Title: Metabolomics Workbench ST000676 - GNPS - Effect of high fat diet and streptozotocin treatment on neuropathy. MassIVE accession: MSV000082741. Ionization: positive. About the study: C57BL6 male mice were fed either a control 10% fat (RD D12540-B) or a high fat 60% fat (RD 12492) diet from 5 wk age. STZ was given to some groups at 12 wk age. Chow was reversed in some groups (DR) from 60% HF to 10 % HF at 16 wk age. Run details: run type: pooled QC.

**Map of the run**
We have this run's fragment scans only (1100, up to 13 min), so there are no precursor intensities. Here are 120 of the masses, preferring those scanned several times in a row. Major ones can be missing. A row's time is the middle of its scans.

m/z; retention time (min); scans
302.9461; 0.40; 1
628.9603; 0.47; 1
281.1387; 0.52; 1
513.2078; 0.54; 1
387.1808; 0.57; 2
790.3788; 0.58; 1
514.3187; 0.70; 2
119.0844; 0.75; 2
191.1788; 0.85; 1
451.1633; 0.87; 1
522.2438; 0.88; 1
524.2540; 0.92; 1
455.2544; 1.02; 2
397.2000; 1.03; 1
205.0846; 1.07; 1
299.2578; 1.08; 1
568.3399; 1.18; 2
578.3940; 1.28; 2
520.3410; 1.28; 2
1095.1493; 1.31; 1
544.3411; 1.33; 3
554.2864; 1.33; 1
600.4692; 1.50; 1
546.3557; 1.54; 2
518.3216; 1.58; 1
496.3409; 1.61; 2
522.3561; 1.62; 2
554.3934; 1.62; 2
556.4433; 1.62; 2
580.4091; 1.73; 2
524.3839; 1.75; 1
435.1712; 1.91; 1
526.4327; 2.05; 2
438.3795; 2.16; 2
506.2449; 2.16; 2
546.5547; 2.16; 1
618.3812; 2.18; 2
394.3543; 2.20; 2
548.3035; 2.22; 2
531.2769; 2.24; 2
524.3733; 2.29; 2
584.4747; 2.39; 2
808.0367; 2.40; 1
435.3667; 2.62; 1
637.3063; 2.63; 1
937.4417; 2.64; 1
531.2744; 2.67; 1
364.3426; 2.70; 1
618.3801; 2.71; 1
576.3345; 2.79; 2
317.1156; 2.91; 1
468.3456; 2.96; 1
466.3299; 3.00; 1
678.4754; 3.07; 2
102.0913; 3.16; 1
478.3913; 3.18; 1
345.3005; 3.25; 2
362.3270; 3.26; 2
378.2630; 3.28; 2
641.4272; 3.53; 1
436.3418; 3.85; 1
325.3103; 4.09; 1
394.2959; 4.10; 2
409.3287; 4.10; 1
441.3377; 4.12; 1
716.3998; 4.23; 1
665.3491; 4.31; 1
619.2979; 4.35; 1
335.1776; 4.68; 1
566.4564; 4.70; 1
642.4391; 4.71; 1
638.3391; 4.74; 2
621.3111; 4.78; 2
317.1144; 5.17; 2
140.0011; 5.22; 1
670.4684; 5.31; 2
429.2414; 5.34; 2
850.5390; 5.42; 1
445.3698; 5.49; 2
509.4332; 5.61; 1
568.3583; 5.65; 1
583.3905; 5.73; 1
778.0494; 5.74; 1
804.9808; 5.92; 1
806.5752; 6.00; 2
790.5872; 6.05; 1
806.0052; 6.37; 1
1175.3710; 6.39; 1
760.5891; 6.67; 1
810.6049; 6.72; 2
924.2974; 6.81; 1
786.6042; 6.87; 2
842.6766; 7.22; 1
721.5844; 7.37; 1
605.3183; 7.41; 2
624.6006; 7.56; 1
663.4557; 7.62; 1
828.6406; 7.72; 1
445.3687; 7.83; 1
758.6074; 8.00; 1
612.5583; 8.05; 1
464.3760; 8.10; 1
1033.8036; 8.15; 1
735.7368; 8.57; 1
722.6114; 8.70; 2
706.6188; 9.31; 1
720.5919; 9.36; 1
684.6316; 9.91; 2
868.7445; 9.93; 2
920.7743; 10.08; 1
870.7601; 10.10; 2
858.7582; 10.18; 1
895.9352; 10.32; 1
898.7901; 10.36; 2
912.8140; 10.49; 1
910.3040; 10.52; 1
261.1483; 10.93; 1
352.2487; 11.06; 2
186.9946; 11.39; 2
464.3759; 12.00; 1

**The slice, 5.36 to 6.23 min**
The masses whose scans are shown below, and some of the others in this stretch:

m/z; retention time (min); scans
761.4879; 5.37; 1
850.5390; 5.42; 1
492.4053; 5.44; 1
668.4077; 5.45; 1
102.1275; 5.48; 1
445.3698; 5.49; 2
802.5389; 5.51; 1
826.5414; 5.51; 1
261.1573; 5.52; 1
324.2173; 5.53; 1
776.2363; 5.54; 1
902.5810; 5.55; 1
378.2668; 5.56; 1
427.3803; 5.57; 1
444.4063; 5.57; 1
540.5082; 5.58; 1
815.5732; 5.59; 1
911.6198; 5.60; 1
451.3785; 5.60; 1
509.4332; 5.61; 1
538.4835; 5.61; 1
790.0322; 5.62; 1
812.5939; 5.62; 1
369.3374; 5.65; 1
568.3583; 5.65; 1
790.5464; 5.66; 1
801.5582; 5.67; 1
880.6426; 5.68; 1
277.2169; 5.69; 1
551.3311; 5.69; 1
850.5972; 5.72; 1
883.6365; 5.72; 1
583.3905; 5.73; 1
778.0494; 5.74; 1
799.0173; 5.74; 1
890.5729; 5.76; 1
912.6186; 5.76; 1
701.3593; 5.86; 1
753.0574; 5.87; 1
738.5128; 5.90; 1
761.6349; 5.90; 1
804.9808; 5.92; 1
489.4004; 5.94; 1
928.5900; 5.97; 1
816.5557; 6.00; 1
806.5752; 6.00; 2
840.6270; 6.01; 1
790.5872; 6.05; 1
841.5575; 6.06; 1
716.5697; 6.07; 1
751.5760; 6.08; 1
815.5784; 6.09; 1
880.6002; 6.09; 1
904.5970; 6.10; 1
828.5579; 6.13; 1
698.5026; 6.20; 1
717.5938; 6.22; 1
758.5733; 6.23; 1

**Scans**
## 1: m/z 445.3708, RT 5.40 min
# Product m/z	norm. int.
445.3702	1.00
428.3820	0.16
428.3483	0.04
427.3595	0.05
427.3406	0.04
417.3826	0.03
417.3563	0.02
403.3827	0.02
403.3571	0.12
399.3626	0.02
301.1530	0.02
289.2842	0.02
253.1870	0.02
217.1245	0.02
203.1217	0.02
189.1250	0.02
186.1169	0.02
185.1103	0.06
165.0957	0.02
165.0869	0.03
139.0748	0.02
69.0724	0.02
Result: Neutral losses: H2O to 427.3595, C2H2O to 403.3571, CH2O2 to 399.3626. Tentative composition C29H49O3+. A better scan would help confirm this.

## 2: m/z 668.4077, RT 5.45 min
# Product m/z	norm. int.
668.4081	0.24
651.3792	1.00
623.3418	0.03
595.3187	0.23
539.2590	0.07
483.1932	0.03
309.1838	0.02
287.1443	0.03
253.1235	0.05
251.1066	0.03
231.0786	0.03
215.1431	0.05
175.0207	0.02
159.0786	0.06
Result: Neutral losses: NH3 to 651.3792. Ranked ion formulas (unconfirmed): C41H54N3O5+, score 0.27. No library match.

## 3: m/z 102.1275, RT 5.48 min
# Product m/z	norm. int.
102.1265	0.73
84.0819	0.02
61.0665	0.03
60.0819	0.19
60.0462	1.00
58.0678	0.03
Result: Ion C6H16N+, likely [M+H]+ of C6H15N; structure open.

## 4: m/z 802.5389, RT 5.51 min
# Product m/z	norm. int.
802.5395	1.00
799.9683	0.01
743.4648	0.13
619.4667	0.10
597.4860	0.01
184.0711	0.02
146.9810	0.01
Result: Neutral losses: C3H9N to 743.4648. Probably PC 36:5, C44H78NO8P, as [M+Na]+. Confidence 0.86.

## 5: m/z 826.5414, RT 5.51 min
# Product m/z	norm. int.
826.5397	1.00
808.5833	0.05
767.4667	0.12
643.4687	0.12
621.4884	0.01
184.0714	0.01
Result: Neutral losses: C3H9N to 767.4667. Tentative composition C46H78NNaO8P+. A better scan would help confirm this.

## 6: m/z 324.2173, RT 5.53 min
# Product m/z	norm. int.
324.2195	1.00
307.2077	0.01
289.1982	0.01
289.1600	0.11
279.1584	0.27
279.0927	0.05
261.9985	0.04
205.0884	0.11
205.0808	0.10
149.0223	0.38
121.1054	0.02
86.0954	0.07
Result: Neutral losses: C2H7N to 279.1584. Tentative composition C18H30NO4+. A better scan would help confirm this. Confidence 0.88.
Possible structures for C18H26O4 [M+NH4]+ (probability):
- Dipentyl phthalate, CCCCCOC(=O)c1ccccc1C(=O)OCCCCC, p=0.07
- 1-O-butyl 4-O-hexyl benzene-1,4-dicarboxylate, CCCCCCOC(=O)c1ccc(C(=O)OCCCC)cc1, p=0.04
- not listed, p=0.89

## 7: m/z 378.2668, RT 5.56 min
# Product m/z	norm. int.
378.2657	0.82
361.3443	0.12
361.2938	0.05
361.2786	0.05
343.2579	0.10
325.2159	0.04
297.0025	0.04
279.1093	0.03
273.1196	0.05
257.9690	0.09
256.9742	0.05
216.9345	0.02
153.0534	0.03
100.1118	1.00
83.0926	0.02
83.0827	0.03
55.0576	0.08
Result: Ion C22H36NO4+, likely [M+H]+ of C22H35NO4; structure open. Confidence 0.88. Likely class: Benzene and substituted derivatives. A better scan would help confirm this.
Possible structures for C22H35NO4 [M+H]+ (probability):
- CCCCCCCCOC(=O)c1ccccc1C(=O)OCCN(CC)CC, p=0.11
- not listed, p=0.89

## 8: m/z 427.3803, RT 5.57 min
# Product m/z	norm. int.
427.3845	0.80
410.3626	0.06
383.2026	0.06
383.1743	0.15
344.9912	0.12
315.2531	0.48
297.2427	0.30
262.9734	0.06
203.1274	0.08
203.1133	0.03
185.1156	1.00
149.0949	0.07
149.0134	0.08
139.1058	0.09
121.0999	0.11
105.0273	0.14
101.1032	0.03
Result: Ranked ion formulas (unconfirmed): C26H51O4+, score 0.83. The first would be C26H50O4 as [M+H]+. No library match.

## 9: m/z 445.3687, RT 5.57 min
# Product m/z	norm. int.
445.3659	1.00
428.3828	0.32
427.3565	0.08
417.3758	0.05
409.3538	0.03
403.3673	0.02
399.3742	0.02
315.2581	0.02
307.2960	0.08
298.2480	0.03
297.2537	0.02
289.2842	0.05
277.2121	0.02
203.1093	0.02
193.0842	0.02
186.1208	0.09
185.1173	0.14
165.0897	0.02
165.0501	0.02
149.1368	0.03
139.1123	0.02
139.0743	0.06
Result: Neutral losses: H2O to 427.3565. Tentative composition C29H49O3+. A better scan would help confirm this.

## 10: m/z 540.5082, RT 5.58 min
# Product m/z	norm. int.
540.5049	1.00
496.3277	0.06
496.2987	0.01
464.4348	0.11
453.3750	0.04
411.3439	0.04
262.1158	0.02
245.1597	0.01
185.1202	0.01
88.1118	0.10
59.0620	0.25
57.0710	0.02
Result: Small ions: 88.1118 C5H14N+, 57.0710 C4H9+. Formula: undetermined. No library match.

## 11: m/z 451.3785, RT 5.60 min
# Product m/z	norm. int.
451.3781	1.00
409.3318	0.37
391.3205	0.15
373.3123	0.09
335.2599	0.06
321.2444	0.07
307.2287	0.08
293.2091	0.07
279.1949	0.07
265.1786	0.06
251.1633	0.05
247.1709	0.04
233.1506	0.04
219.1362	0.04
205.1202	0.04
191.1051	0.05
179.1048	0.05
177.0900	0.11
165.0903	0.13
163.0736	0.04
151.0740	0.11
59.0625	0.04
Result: Ranked ion formulas (unconfirmed): C28H51O4+, score 0.62. The first would be C28H50O4 as [M+H]+. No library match.

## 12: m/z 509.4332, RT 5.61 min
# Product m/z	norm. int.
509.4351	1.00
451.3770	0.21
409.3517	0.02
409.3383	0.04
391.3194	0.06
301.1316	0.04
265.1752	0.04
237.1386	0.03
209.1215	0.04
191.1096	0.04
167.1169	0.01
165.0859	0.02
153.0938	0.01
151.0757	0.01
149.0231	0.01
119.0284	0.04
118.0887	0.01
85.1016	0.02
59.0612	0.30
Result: Small ions: 85.1016 C6H13+, 59.0612 C2H7N2+. Ranked ion formulas (unconfirmed): C30H57N2O4+, score 0.62. The first would be C30H56N2O4 as [M+H]+. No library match.

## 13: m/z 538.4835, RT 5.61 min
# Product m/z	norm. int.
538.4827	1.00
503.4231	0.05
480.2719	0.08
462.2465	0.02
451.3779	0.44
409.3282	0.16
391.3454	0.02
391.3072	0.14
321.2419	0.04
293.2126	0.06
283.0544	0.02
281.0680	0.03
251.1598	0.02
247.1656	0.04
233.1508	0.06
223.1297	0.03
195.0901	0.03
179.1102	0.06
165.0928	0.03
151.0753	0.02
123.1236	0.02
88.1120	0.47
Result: Small ions: 88.1120 C5H14N+. Ranked ion formulas (unconfirmed): C33H64NO4+, score 0.49. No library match.

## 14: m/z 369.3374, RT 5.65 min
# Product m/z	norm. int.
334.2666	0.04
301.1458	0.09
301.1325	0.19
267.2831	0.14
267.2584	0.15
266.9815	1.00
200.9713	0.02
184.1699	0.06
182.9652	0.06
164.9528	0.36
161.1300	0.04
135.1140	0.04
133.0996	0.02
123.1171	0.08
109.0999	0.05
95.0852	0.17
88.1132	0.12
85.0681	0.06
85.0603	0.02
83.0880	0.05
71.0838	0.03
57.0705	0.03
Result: Small ions: 123.1171 C9H15+, 95.0852 C7H11+. Formula: undetermined. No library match.

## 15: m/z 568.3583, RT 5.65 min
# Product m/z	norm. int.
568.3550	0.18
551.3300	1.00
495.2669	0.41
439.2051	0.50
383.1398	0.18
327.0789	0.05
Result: Neutral losses: NH3 to 551.3300. Ion C34H51NO4P+, likely [M+NH4]+ of C34H47O4P; structure open. Confidence 0.90.
Possible structures for C34H47O4P [M+NH4]+ (probability):
- bis(2,4-ditert-butylphenyl) phenyl phosphate, CC(C)(C)c1ccc(OP(=O)(Oc2ccccc2)Oc2ccc(C(C)(C)C)cc2C(C)(C)C)c(C(C)(C)C)c1, p=0.22
- CC(C)(C)c1ccc(OP(=O)(Oc2ccc(C(C)(C)C)cc2)Oc2ccc(C(C)(C)C)cc2C(C)(C)C)cc1 (in silico), p=0.12
- not listed, p=0.66

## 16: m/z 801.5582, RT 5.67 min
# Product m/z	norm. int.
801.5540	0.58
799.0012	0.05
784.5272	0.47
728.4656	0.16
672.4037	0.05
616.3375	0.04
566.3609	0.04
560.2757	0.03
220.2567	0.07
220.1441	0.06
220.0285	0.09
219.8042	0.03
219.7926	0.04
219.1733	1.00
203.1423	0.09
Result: Neutral losses: NH3 to 784.5272. Assigned product ions: 784.5272 C48H70N3O6+, 219.1733 C15H23O+. Tentatively Irganox 3114, CC(C)(C)c1cc(Cn2c(=O)n(Cc3cc(C(C)(C)C)c(O)c(C(C)(C)C)c3)c(=O)n(Cc3cc(C(C)(C)C)c(O)c(C(C)(C)C)c3)c2=O)cc(C(C)(C)C)c1O (C48H69N3O6, [M+NH4]+). Confidence 0.66. Likely class: Benzene and substituted derivatives.
Possible structures for C48H69N3O6 [M+NH4]+ (probability):
- Irganox 3114, CC(C)(C)c1cc(Cn2c(=O)n(Cc3cc(C(C)(C)C)c(O)c(C(C)(C)C)c3)c(=O)n(Cc3cc(C(C)(C)C)c(O)c(C(C)(C)C)c3)c2=O)cc(C(C)(C)C)c1O, p=0.66
- not listed, p=0.34

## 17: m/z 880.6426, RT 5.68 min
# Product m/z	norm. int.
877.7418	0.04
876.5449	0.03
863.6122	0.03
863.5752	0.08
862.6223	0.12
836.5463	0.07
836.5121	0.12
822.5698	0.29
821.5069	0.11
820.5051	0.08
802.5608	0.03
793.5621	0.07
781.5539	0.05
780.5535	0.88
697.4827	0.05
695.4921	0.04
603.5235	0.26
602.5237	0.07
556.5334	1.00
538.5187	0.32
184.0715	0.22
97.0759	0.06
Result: Neutral losses: H2O to 862.6223, C12H20O10 to 556.5334. Small ions: 97.0759 C5H9N2+. Formula: undetermined. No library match.

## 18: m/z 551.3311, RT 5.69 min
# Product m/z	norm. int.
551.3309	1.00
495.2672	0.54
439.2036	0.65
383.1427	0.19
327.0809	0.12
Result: Appears at about the same time as scan 15, and the two masses fit one molecule, C34H47O4P, as [M+NH4]+ there and [M+H]+ here. Neutral losses: C4H8 to 495.2672. Fragments: 495.2672 C30H40O4P+, 439.2036 C26H32O4P+, 383.1427 C22H24O4P+. Tentatively bis(2,4-ditert-butylphenyl) phenyl phosphate, CC(C)(C)c1ccc(OP(=O)(Oc2ccccc2)Oc2ccc(C(C)(C)C)cc2C(C)(C)C)c(C(C)(C)C)c1 (C34H47O4P, [M+H]+). Confidence 0.55. Likely class: Organic phosphoric acids and derivatives.
Possible structures for C34H47O4P [M+H]+ (probability):
- bis(2,4-ditert-butylphenyl) phenyl phosphate, CC(C)(C)c1ccc(OP(=O)(Oc2ccccc2)Oc2ccc(C(C)(C)C)cc2C(C)(C)C)c(C(C)(C)C)c1, p=0.55
- not listed, p=0.45

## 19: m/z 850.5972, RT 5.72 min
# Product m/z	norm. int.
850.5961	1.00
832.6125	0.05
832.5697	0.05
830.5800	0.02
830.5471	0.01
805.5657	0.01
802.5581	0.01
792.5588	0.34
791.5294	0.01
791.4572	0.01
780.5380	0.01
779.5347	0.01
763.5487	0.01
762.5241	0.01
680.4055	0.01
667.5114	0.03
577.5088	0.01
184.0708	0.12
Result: Tentative composition C48H85NO9P+. A better scan would help confirm this. Confidence 0.80.

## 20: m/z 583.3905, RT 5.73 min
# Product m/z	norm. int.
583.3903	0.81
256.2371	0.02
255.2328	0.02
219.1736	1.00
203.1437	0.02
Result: Ranked ion formulas (unconfirmed): C38H51N2O3+, score 0.14; C32H55O9+, score 0.10. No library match.

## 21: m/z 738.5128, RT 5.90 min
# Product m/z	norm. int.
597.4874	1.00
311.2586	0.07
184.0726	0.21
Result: Assigned ions: 311.2586 C19H35O3+, 184.0726 C5H15NO4P+. Ion formula C41H73NO8P+; adduct and structure open. Confidence 0.99. Likely class: Glycerophospholipids.

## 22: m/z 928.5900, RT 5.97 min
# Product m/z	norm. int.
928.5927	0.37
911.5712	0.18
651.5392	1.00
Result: A weak lead: PI 40:6, C49H83O13P, [M+NH4]+. Confidence 0.58.

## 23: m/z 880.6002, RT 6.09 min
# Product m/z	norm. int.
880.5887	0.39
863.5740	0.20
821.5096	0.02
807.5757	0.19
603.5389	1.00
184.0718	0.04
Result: Ion formula C45H87NO13P+; adduct and structure open. Confidence 1.00. Likely class: Glycerophospholipids.

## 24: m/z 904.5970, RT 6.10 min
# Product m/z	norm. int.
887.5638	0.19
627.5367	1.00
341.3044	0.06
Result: Ion formula C47H87NO13P+; adduct and structure open. Confidence 0.99. Likely class: Glycerophospholipids.

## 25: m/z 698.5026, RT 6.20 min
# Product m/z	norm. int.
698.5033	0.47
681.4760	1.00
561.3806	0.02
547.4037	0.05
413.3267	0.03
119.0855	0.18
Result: Tentative composition C42H68NO7+. Confidence 0.58.
Possible structures for C42H64O7 [M+NH4]+ (probability):
- CCCCCCCCCCCCCCCCCC(=O)OCC(O)C1OC(c2ccc(C)c(C)c2)OC2COC(c3ccc(C)c(C)c3)OC21, p=0.14
- not listed, p=0.86

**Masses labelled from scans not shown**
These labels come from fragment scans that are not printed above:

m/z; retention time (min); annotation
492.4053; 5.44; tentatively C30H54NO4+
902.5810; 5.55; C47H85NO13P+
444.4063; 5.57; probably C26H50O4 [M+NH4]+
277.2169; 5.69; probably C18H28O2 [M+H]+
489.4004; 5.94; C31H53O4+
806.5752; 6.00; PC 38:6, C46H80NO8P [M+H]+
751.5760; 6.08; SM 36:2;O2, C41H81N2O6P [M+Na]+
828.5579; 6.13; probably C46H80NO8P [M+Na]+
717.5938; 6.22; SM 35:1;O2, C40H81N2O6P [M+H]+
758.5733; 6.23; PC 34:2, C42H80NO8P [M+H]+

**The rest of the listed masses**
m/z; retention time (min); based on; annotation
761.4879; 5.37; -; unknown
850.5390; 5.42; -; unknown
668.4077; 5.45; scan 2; unknown
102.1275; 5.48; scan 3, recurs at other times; probably C6H15N [M+H]+ (perhaps background, or a peak's tail)
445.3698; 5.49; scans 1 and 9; tentatively C29H49O3+
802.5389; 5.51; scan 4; likely PC 36:5, C44H78NO8P [M+Na]+
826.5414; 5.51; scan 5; tentatively C46H78NNaO8P+
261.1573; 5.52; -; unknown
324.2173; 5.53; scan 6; tentatively C18H30NO4+
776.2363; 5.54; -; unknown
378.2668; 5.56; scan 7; probably C22H35NO4 [M+H]+
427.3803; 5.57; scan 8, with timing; probably [M+H]+ of the molecule that gives 444.4063 (C26H50O4)
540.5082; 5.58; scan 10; unknown
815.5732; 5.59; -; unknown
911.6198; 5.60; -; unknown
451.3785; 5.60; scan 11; unknown
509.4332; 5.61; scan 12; unknown
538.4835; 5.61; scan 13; unknown
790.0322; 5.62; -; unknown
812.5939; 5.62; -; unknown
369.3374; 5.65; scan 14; unknown
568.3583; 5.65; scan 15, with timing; probably [M+NH4]+ of the molecule that gives 551.3311 (tentatively bis(2,4-ditert-butylphenyl) phenyl phosphate), usually a lab contaminant
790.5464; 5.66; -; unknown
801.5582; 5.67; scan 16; tentatively Irganox 3114, C48H69N3O6 [M+NH4]+, usually a lab contaminant
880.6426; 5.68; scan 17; unknown
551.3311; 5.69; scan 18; tentatively bis(2,4-ditert-butylphenyl) phenyl phosphate, C34H47O4P [M+H]+, usually a lab contaminant
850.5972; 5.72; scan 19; tentatively C48H85NO9P+
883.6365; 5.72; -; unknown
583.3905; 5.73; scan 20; unknown
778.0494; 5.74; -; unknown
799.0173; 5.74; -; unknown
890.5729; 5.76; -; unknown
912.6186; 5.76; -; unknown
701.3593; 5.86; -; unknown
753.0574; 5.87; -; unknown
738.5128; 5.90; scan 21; C41H73NO8P+
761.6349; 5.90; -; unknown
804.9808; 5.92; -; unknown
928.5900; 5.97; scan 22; tentatively PI 40:6, C49H83O13P [M+NH4]+
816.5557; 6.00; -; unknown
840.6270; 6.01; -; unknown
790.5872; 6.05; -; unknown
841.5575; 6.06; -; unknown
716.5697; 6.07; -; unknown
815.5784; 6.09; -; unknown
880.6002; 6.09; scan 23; C45H87NO13P+
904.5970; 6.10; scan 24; C47H87NO13P+
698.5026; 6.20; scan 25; tentatively C42H68NO7+

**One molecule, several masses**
- At 5.57 min, 2 masses probably come from one molecule, C26H50O4: 444.4063 [M+NH4]+ and 427.3803 [M+H]+.
- At 5.69 min, 2 masses probably come from one molecule, tentatively bis(2,4-ditert-butylphenyl) phenyl phosphate (C34H47O4P), usually a lab contaminant: 551.3311 [M+H]+ and 568.3583 [M+NH4]+.